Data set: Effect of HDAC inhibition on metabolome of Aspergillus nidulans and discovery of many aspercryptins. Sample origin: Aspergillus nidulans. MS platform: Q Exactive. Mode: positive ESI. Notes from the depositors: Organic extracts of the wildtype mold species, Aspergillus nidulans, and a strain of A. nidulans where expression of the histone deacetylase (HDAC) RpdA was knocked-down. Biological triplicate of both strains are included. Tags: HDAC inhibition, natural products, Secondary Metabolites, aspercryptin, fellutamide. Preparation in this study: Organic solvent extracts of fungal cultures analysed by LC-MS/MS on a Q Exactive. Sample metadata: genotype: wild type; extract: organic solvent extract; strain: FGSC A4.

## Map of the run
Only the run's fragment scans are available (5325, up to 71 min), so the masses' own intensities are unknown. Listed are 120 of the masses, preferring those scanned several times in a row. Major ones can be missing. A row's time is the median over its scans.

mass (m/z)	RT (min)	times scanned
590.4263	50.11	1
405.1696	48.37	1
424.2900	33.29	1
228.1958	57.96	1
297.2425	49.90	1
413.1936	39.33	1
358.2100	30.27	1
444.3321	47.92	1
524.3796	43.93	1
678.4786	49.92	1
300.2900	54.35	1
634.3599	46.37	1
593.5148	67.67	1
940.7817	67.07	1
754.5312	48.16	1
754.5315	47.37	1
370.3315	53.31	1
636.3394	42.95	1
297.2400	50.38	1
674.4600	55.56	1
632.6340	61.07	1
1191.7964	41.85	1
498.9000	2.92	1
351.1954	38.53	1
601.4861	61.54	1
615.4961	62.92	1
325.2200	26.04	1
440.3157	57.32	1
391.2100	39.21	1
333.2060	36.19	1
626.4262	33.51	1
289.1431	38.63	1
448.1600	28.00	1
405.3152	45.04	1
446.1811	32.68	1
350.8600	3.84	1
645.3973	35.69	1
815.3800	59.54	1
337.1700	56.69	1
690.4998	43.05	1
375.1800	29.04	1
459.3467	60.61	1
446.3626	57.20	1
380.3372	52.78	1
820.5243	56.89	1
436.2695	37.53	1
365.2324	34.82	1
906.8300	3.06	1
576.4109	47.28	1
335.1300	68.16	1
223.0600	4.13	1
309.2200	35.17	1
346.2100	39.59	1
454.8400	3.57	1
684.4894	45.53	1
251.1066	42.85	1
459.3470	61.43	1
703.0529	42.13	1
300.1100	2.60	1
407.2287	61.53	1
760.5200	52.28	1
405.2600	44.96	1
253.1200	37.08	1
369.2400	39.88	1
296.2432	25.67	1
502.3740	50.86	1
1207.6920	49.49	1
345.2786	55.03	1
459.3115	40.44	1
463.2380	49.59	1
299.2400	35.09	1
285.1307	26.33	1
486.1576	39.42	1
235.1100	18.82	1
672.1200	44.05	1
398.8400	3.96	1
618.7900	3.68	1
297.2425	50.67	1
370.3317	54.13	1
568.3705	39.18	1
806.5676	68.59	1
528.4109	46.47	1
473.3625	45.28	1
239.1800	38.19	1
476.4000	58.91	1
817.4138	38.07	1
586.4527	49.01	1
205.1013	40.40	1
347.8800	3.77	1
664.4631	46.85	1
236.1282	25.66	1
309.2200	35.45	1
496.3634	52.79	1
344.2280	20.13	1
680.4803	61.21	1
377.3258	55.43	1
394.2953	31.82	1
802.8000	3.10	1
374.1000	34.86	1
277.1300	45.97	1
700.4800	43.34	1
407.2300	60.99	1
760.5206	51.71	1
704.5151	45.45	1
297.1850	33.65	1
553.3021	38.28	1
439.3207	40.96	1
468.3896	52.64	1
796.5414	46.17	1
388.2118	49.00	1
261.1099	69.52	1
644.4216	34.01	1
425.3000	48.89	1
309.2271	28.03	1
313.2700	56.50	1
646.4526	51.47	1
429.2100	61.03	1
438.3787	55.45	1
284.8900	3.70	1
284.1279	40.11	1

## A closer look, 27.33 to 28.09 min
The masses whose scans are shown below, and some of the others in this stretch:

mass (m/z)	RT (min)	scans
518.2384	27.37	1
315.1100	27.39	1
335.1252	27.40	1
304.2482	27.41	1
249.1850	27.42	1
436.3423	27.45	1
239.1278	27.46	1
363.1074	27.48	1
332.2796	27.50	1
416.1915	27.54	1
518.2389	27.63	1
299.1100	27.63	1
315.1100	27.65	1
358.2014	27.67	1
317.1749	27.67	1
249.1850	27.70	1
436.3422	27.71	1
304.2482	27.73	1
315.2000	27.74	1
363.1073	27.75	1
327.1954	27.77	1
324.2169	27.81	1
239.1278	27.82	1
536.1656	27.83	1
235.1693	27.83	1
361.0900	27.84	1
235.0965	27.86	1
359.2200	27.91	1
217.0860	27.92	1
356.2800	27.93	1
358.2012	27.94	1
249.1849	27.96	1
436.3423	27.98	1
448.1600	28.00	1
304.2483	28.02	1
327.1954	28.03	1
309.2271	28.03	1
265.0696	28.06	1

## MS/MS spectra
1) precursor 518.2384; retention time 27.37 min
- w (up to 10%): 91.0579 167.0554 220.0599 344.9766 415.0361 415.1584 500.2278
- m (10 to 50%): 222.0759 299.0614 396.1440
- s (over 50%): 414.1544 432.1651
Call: Likely formula C27H35NO9 ([M+H]+, ion C27H36NO9+).
Annotated peaks:
  m/z 167.0554 C5H11O6+
  m/z 222.0759 C11H12NO4+
  m/z 396.1440 C19H24O9+•
  m/z 414.1544 C22H24NO7+ (C5H12O2 lost)
  m/z 432.1651 C22H26NO8+ (C5H10O lost)
  m/z 500.2278 C27H34NO8+ (H2O lost)

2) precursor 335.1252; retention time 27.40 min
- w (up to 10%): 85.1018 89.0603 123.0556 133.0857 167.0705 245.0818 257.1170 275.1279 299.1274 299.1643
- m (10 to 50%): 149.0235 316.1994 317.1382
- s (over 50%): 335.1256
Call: Ion formula probably C19H20NaO4+.
Annotated peaks:
  m/z 85.1018 C6H13+
  m/z 149.0235 C8H5O3+ (C11H15NaO lost)
  m/z 167.0705 C9H11O3+ (C10H9NaO lost)
  m/z 245.0818 C14H13O4+ (C5H7Na lost)
  m/z 257.1170 C16H17O3+ (C3H3NaO lost)
  m/z 275.1279 C16H19O4+ (C3HNa lost)
  m/z 335.1256 precursor

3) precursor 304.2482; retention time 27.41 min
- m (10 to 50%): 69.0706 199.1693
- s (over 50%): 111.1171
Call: Composition C16H34NO4+; not identified further.
Annotated peaks:
  m/z 69.0706 C5H9+
  m/z 111.1171 C8H15+ (C8H19NO4 lost)
  m/z 199.1693 C12H23O2+ (C4H11NO2 lost)

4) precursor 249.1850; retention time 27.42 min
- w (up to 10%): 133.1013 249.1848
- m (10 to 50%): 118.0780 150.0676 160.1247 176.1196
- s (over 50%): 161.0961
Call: Composition C16H25O2+; not identified further. Possibly formed in the source.
Annotated peaks:
  m/z 118.0780 C9H10+•
  m/z 133.1013 C10H13+ (C6H12O2 lost)
  m/z 150.0676 C9H10O2+•
  m/z 160.1247 C12H16+•
  m/z 161.0961 C11H13O+ (C5H12O lost)
  m/z 176.1196 C12H16O+•
  m/z 249.1848 precursor

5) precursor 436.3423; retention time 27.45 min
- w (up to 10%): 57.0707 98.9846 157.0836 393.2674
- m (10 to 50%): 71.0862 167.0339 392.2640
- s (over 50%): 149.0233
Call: Likely formula C26H42O4 ([M+NH4]+, ion C26H46NO4+). Likely class: Benzene and substituted derivatives.
Possible structures for C26H42O4 [M+NH4]+ (probability):
  Dinonyl phthalate, CCCCCCCCCOC(=O)c1ccccc1C(=O)OCCCCCCCCC (11%)
  Octyl decyl phthalate, CCCCCCCCCCOC(=O)c1ccccc1C(=O)OCCCCCCCC (5%)
  1-O-heptyl 2-O-undecyl benzene-1,2-dicarboxylate, CCCCCCCCCCCOC(=O)c1ccccc1C(=O)OCCCCCCC (4%)
  bis(2-ethylheptyl) benzene-1,2-dicarboxylate, CCCCCC(CC)COC(=O)c1ccccc1C(=O)OCC(CC)CCCCC (3%)
  none of these (77%)
Annotated peaks:
  m/z 57.0707 C4H9+
  m/z 71.0862 C5H11+
  m/z 149.0233 C8H5O3+
  m/z 167.0339 C8H7O4+

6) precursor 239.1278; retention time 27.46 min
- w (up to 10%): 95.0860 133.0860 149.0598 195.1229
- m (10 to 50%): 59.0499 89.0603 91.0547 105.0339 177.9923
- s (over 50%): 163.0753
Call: Likely formula C13H18O4 ([M+H]+, ion C13H19O4+). Likely class: Benzene and substituted derivatives.
Annotated peaks:
  m/z 59.0499 C3H7O+ (C10H12O3 lost)
  m/z 89.0603 C4H9O2+ (C9H10O2 lost)
  m/z 91.0547 C7H7+ (C6H12O4 lost)
  m/z 95.0860 C7H11+ (C6H8O4 lost)
  m/z 105.0339 C7H5O+ (C6H14O3 lost)
  m/z 133.0860 C6H13O3+ (C7H6O lost)
  m/z 149.0598 C9H9O2+ (C4H10O2 lost)
  m/z 163.0753 C10H11O2+ (C3H8O2 lost)

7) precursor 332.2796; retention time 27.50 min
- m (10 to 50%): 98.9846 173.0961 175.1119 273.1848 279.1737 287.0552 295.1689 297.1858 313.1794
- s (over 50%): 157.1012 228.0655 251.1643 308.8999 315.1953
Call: Ion formula probably C18H38NO4+. Some main peaks are unassigned, so the spectrum may be mixed.

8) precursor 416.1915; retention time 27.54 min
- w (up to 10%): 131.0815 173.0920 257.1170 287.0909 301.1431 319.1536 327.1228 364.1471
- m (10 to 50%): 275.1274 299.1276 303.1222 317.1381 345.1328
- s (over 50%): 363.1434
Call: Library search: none. No formula scored well. By mass alone: 173.0920 C7H13N2O3+, 131.0815 C5H11N2O2+.

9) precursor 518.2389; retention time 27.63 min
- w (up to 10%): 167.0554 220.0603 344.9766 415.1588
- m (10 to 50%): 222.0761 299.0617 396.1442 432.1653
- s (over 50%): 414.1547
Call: Likely formula C27H35NO9 ([M+H]+, ion C27H36NO9+).
Annotated peaks:
  m/z 167.0554 C5H11O6+
  m/z 220.0603 C11H10NO4+
  m/z 222.0761 C11H12NO4+
  m/z 414.1547 C22H24NO7+ (C5H12O2 lost)
  m/z 432.1653 C22H26NO8+ (C5H10O lost)

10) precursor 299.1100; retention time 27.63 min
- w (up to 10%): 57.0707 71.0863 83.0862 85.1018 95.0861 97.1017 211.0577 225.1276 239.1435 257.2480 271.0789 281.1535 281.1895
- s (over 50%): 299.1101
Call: Tentatively Triethyl citrate, CCOC(=O)CC(O)(CC(=O)OCC)C(=O)OCC or a related isomer (C12H20O7, [M+Na]+). A better scan would help confirm this.
Possible structures for C12H20O7 [M+Na]+ (probability):
  Triethyl citrate, CCOC(=O)CC(O)(CC(=O)OCC)C(=O)OCC (30%)
  none of these (70%)
Annotated peaks:
  m/z 57.0707 C4H9+
  m/z 71.0863 C5H11+
  m/z 83.0862 C6H11+
  m/z 85.1018 C6H13+
  m/z 95.0861 C7H11+
  m/z 97.1017 C7H13+
  m/z 211.0577 C8H12NaO5+ (C4H8O2 lost)
  m/z 271.0789 C10H16NaO7+ (C2H4 lost)
  m/z 299.1101 precursor

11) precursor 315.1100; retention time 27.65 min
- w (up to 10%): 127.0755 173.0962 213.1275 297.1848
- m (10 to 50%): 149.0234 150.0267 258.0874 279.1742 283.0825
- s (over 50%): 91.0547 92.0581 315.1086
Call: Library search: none. No formula scored well. By mass alone: 127.0755 C7H11O2+, 91.0547 C7H7+.

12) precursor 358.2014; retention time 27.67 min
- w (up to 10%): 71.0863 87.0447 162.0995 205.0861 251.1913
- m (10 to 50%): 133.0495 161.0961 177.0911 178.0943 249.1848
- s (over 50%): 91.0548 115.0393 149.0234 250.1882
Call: Likely formula C21H24O4 ([M+NH4]+, ion C21H28NO4+).
Annotated peaks:
  m/z 71.0863 C5H11+
  m/z 87.0447 C4H7O2+
  m/z 91.0548 C7H7+
  m/z 115.0393 C5H7O3+
  m/z 133.0495 C5H9O4+
  m/z 149.0234 C8H5O3+
  m/z 161.0961 C11H13O+ (C10H15NO3 lost)
  m/z 177.0911 C11H13O2+ (C10H15NO2 lost)
  m/z 205.0861 C12H13O3+ (C9H15NO lost)
  m/z 249.1848 C16H25O2+ (C5H3NO2 lost)

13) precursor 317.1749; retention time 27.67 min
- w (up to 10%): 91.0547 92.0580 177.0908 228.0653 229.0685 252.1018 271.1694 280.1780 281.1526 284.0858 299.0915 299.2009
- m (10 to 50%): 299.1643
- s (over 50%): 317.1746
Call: Likely formula C19H24O4 ([M+H]+, ion C19H25O4+).

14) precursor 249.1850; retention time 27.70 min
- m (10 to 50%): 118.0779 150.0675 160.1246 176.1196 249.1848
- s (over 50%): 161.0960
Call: Composition C16H25O2+; not identified further.
Annotated peaks:
  m/z 118.0779 C9H10+•
  m/z 150.0675 C9H10O2+•
  m/z 160.1246 C12H16+•
  m/z 161.0960 C11H13O+ (C5H12O lost)
  m/z 176.1196 C12H16O+•
  m/z 249.1848 precursor

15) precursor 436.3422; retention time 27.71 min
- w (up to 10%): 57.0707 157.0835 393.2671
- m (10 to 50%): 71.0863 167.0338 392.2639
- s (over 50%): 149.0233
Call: Likely formula C26H42O4 ([M+NH4]+, ion C26H46NO4+).
Possible structures for C26H42O4 [M+NH4]+ (probability):
  Dinonyl phthalate, CCCCCCCCCOC(=O)c1ccccc1C(=O)OCCCCCCCCC (11%)
  Octyl decyl phthalate, CCCCCCCCCCOC(=O)c1ccccc1C(=O)OCCCCCCCC (5%)
  1-O-heptyl 2-O-undecyl benzene-1,2-dicarboxylate, CCCCCCCCCCCOC(=O)c1ccccc1C(=O)OCCCCCCC (4%)
  bis(2-ethylheptyl) benzene-1,2-dicarboxylate, CCCCCC(CC)COC(=O)c1ccccc1C(=O)OCC(CC)CCCCC (3%)
  none of these (77%)
Annotated peaks:
  m/z 57.0707 C4H9+
  m/z 71.0863 C5H11+
  m/z 149.0233 C8H5O3+
  m/z 167.0338 C8H7O4+

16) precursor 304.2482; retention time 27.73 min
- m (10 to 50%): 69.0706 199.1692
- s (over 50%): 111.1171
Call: Composition C16H34NO4+; not identified further.
Annotated peaks:
  m/z 69.0706 C5H9+
  m/z 111.1171 C8H15+ (C8H19NO4 lost)
  m/z 199.1692 C12H23O2+ (C4H11NO2 lost)

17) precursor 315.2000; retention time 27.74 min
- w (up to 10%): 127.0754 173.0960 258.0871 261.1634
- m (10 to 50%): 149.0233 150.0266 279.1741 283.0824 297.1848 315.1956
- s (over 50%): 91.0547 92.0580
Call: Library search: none. No formula scored well. By mass alone: 127.0754 C7H11O2+, 91.0547 C7H7+.

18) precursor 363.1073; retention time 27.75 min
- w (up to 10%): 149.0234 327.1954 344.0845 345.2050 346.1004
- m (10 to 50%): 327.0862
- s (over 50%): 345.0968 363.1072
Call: Tentatively Secosterigmatocystin, COc1cc(O)c(C(CO)C(O)CO)c2oc3cccc(O)c3c(=O)c12 or a related isomer (C18H18O8, [M+H]+).
Annotated peaks:
  m/z 149.0234 C8H5O3+
  m/z 327.0862 C18H15O6+ (2 H2O lost)
  m/z 345.0968 C18H17O7+ (H2O lost)
  m/z 363.1072 precursor

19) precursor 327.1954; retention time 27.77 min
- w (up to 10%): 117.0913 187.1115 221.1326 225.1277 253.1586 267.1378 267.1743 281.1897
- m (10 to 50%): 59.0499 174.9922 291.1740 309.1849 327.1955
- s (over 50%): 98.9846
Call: Ion formula probably C21H27O3+. Some main peaks are unassigned, so the spectrum may be mixed.

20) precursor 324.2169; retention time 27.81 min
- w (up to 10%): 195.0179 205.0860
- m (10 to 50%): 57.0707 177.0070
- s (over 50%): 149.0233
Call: Likely formula C18H26O4 ([M+NH4]+, ion C18H30NO4+).
Annotated peaks:
  m/z 57.0707 C4H9+
  m/z 149.0233 C8H5O3+

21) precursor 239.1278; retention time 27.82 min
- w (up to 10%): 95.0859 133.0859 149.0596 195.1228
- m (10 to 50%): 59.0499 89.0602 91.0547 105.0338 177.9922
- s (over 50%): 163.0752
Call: Likely formula C13H18O4 ([M+H]+, ion C13H19O4+). Likely class: Benzene and substituted derivatives.
Annotated peaks:
  m/z 59.0499 C3H7O+ (C10H12O3 lost)
  m/z 89.0602 C4H9O2+ (C9H10O2 lost)
  m/z 91.0547 C7H7+ (C6H12O4 lost)
  m/z 95.0859 C7H11+ (C6H8O4 lost)
  m/z 105.0338 C7H5O+ (C6H14O3 lost)
  m/z 133.0859 C6H13O3+ (C7H6O lost)
  m/z 149.0596 C9H9O2+ (C4H10O2 lost)
  m/z 163.0752 C10H11O2+ (C3H8O2 lost)

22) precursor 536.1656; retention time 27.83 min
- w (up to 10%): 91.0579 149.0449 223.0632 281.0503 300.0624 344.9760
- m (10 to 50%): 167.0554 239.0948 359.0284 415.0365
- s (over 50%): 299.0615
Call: Reads as siloxane background ion.

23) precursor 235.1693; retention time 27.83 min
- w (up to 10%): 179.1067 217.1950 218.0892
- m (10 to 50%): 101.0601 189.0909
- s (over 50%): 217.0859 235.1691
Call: Ion formula probably C15H23O2+.

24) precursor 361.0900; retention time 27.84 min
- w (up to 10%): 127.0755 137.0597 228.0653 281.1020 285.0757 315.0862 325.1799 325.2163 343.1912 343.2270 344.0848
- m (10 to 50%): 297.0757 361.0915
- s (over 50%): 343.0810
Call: Likely formula C18H16O8 ([M+H]+, ion C18H17O8+).
Possible structures for C18H16O8 [M+H]+ (probability):
  versiconol, O=C1c2cc(O)cc(O)c2C(=O)c2c1cc(O)c(C(CO)CCO)c2O (13%)
  Cc1cc(O)c(C=O)c2c1COc1c(CO)c(O)c3c(c1O2)C(O)OC3 (8%)
  none of these (79%)
Annotated peaks:
  m/z 127.0755 C7H11O2+
  m/z 137.0597 C8H9O2+
  m/z 285.0757 C16H13O5+ (C2H4O3 lost)
  m/z 297.0757 C17H13O5+ (CH2O2 + H2O lost)
  m/z 315.0862 C17H15O6+ (CH2O2 lost)
  m/z 343.0810 C18H15O7+ (H2O lost)
  m/z 361.0915 precursor

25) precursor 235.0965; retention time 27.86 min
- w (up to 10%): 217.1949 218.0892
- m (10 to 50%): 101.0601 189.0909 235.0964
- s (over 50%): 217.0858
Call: Likely formula C13H14O4 ([M+H]+, ion C13H15O4+).
Annotated peaks:
  m/z 101.0601 C5H9O2+ (C8H6O2 lost)
  m/z 189.0909 C12H13O2+ (CH2O2 lost)
  m/z 217.0858 C13H13O3+ (H2O lost)
  m/z 235.0964 precursor

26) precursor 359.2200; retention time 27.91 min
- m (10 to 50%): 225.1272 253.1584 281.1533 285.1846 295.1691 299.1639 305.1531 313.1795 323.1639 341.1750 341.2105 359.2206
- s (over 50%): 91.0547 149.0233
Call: Ion formula probably C22H31O4+. A better scan would help confirm this.
Possible structures for C22H30O4 [M+H]+ (probability):
  Canrenoic acid, CC12CCC(=O)C=C1C=CC1C2CCC2(C)C1CCC2(O)CCC(=O)O (24%)
  CC12CCC(=O)CC1C(=O)CC1C2CCC2(C)C1CCC21CCC(=O)O1 (3%)
  none of these (73%)
Annotated peaks:
  m/z 91.0547 C7H7+
  m/z 149.0233 C8H5O3+
  m/z 225.1272 C16H17O+ (C6H14O3 lost)
  m/z 295.1691 C20H23O2+
  m/z 299.1639 C19H23O3+ (C3H8O lost)
  m/z 313.1795 C20H25O3+ (C2H6O lost)
  m/z 359.2206 precursor

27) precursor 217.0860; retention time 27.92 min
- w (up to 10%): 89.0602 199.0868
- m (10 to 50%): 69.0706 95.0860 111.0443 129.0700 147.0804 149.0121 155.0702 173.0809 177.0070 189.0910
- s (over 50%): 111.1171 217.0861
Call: Composition C13H13O3+; not identified further. Another ion of the same compound would help confirm this.

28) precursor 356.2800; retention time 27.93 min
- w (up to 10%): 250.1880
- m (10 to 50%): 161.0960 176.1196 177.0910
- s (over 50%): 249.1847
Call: Likely formula C20H34O4 ([M+NH4]+, ion C20H38NO4+). Some main peaks are unassigned, so the spectrum may be mixed.

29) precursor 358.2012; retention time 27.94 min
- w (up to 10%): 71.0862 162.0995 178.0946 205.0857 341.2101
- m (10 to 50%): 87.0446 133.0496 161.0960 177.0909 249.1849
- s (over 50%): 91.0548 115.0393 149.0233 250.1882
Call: Likely formula C21H24O4 ([M+NH4]+, ion C21H28NO4+).
Annotated peaks:
  m/z 71.0862 C5H11+
  m/z 87.0446 C4H7O2+
  m/z 91.0548 C7H7+
  m/z 115.0393 C5H7O3+
  m/z 133.0496 C5H9O4+
  m/z 149.0233 C8H5O3+
  m/z 161.0960 C11H13O+ (C10H15NO3 lost)
  m/z 177.0909 C11H13O2+ (C10H15NO2 lost)
  m/z 205.0857 C12H13O3+ (C9H15NO lost)
  m/z 249.1849 C16H25O2+ (C5H3NO2 lost)

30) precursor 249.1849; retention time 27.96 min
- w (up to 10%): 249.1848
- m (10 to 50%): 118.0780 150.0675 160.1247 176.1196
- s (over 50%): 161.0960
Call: Composition C16H25O2+; not identified further.
Annotated peaks:
  m/z 118.0780 C9H10+•
  m/z 150.0675 C9H10O2+•
  m/z 160.1247 C12H16+•
  m/z 161.0960 C11H13O+ (C5H12O lost)
  m/z 176.1196 C12H16O+•
  m/z 249.1848 precursor

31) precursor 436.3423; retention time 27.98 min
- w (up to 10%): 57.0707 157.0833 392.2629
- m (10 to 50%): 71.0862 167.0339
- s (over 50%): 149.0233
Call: Likely formula C26H42O4 ([M+NH4]+, ion C26H46NO4+).
Possible structures for C26H42O4 [M+NH4]+ (probability):
  Dinonyl phthalate, CCCCCCCCCOC(=O)c1ccccc1C(=O)OCCCCCCCCC (11%)
  Octyl decyl phthalate, CCCCCCCCCCOC(=O)c1ccccc1C(=O)OCCCCCCCC (5%)
  1-O-heptyl 2-O-undecyl benzene-1,2-dicarboxylate, CCCCCCCCCCCOC(=O)c1ccccc1C(=O)OCCCCCCC (4%)
  bis(2-ethylheptyl) benzene-1,2-dicarboxylate, CCCCCC(CC)COC(=O)c1ccccc1C(=O)OCC(CC)CCCCC (3%)
  none of these (77%)
Annotated peaks:
  m/z 57.0707 C4H9+
  m/z 71.0862 C5H11+
  m/z 149.0233 C8H5O3+
  m/z 167.0339 C8H7O4+

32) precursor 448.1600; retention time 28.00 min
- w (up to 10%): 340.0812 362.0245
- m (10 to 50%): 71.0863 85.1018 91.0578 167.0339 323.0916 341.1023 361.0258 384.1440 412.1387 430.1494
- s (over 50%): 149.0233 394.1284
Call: Ion formula probably C22H26NO9+.
Annotated peaks:
  m/z 71.0863 C5H11+
  m/z 85.1018 C6H13+
  m/z 149.0233 C8H5O3+
  m/z 167.0339 C8H7O4+
  m/z 323.0916 C19H15O5+
  m/z 341.1023 C19H17O6+ (C3H9NO3 lost)
  m/z 384.1440 C21H22NO6+ (CH2O2 + H2O lost)
  m/z 394.1284 C22H20NO6+ (3 H2O lost)
  m/z 412.1387 C22H22NO7+ (2 H2O lost)
  m/z 430.1494 C22H24NO8+ (H2O lost)

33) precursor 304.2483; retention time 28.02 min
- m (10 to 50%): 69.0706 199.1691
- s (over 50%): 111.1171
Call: Composition C16H34NO4+; not identified further.
Annotated peaks:
  m/z 69.0706 C5H9+
  m/z 111.1171 C8H15+ (C8H19NO4 lost)
  m/z 199.1691 C12H23O2+ (C4H11NO2 lost)

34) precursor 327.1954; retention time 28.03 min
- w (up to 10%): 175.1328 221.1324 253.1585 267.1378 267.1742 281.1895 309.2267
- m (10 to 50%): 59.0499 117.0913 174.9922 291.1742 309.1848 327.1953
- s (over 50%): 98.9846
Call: Ion formula probably C21H27O3+.

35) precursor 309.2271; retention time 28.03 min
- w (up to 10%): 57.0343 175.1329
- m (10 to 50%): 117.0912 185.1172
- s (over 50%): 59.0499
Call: Likely formula C15H32O6 ([M+H]+, ion C15H33O6+). Likely class: Organooxygen compounds.
Possible structures for C15H32O6 [M+H]+ (probability):
  PPG (5), CC(O)COC(C)COC(C)COC(C)COC(C)CO (28%)
  CC(O)COCC(C)OC(C)COCC(C)OC(C)CO (8%)
  CC(O)COC(C)COCC(C)OCC(C)OCC(C)O (4%)
  OCCCOCCCOCCCOCCCOCCCO (3%)
  none of these (57%)
Annotated peaks:
  m/z 57.0343 C3H5O+
  m/z 59.0499 C3H7O+
  m/z 117.0912 C6H13O2+ (C9H20O4 lost)
  m/z 175.1329 C9H19O3+ (C6H14O3 lost)

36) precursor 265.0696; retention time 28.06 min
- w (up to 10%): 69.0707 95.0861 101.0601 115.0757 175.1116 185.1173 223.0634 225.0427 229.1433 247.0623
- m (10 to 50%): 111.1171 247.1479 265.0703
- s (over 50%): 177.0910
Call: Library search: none. No formula scored well. By mass alone: 115.0757 C6H11O2+, 101.0601 C5H9O2+, 95.0861 C7H11+, 69.0707 C5H9+.

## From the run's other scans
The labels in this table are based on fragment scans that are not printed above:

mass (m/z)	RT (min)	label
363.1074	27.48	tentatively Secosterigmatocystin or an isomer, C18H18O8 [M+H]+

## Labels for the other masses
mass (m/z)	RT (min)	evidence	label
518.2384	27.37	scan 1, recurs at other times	probably C27H35NO9 [M+H]+ (perhaps background, or a peak's tail)
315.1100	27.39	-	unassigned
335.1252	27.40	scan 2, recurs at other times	tentatively C19H20NaO4+ (perhaps background, or a peak's tail)
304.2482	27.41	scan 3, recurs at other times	C16H34NO4+ (perhaps background, or a peak's tail)
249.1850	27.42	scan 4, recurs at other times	C16H25O2+ (perhaps background, or a peak's tail)
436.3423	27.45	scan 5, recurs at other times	probably C26H42O4 [M+NH4]+ (perhaps background, or a peak's tail)
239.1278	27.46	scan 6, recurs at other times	probably C13H18O4 [M+H]+ (perhaps background, or a peak's tail)
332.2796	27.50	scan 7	tentatively C18H38NO4+ (the spectrum may be mixed)
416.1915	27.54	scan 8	unassigned
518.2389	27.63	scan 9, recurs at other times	probably C27H35NO9 [M+H]+ (perhaps background, or a peak's tail)
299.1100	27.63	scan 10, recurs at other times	tentatively Triethyl citrate or an isomer, C12H20O7 [M+Na]+, usually a lab contaminant (perhaps background, or a peak's tail)
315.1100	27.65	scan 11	unassigned
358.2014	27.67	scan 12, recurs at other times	probably C21H24O4 [M+NH4]+ (perhaps background, or a peak's tail)
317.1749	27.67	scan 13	probably C19H24O4 [M+H]+
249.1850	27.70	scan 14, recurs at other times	C16H25O2+ (perhaps background, or a peak's tail)
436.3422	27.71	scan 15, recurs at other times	probably C26H42O4 [M+NH4]+ (perhaps background, or a peak's tail)
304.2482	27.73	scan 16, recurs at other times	C16H34NO4+ (perhaps background, or a peak's tail)
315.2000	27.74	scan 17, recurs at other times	unassigned (perhaps background, or a peak's tail)
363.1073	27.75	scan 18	tentatively Secosterigmatocystin or an isomer, C18H18O8 [M+H]+
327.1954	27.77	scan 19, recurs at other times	tentatively C21H27O3+ (the spectrum may be mixed) (perhaps background, or a peak's tail)
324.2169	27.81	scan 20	probably C18H26O4 [M+NH4]+
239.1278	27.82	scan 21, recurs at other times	probably C13H18O4 [M+H]+ (perhaps background, or a peak's tail)
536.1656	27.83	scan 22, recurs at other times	probably a siloxane background ion (perhaps background, or a peak's tail)
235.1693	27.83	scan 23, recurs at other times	tentatively C15H23O2+ (perhaps background, or a peak's tail)
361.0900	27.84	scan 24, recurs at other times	probably C18H16O8 [M+H]+ (perhaps background, or a peak's tail)
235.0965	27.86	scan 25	probably C13H14O4 [M+H]+
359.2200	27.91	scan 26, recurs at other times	tentatively C22H31O4+ (perhaps background, or a peak's tail)
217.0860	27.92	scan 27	probably C13H13O3+
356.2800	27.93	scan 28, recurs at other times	probably C20H34O4 [M+NH4]+ (the spectrum may be mixed) (perhaps background, or a peak's tail)
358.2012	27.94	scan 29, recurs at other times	probably C21H24O4 [M+NH4]+ (perhaps background, or a peak's tail)
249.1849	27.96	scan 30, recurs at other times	C16H25O2+ (perhaps background, or a peak's tail)
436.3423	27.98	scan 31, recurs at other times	probably C26H42O4 [M+NH4]+ (perhaps background, or a peak's tail)
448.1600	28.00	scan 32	tentatively C22H26NO9+
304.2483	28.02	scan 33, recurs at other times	C16H34NO4+ (perhaps background, or a peak's tail)
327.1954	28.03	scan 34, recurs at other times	tentatively C21H27O3+ (perhaps background, or a peak's tail)
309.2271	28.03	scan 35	probably C15H32O6 [M+H]+
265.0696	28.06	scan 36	unassigned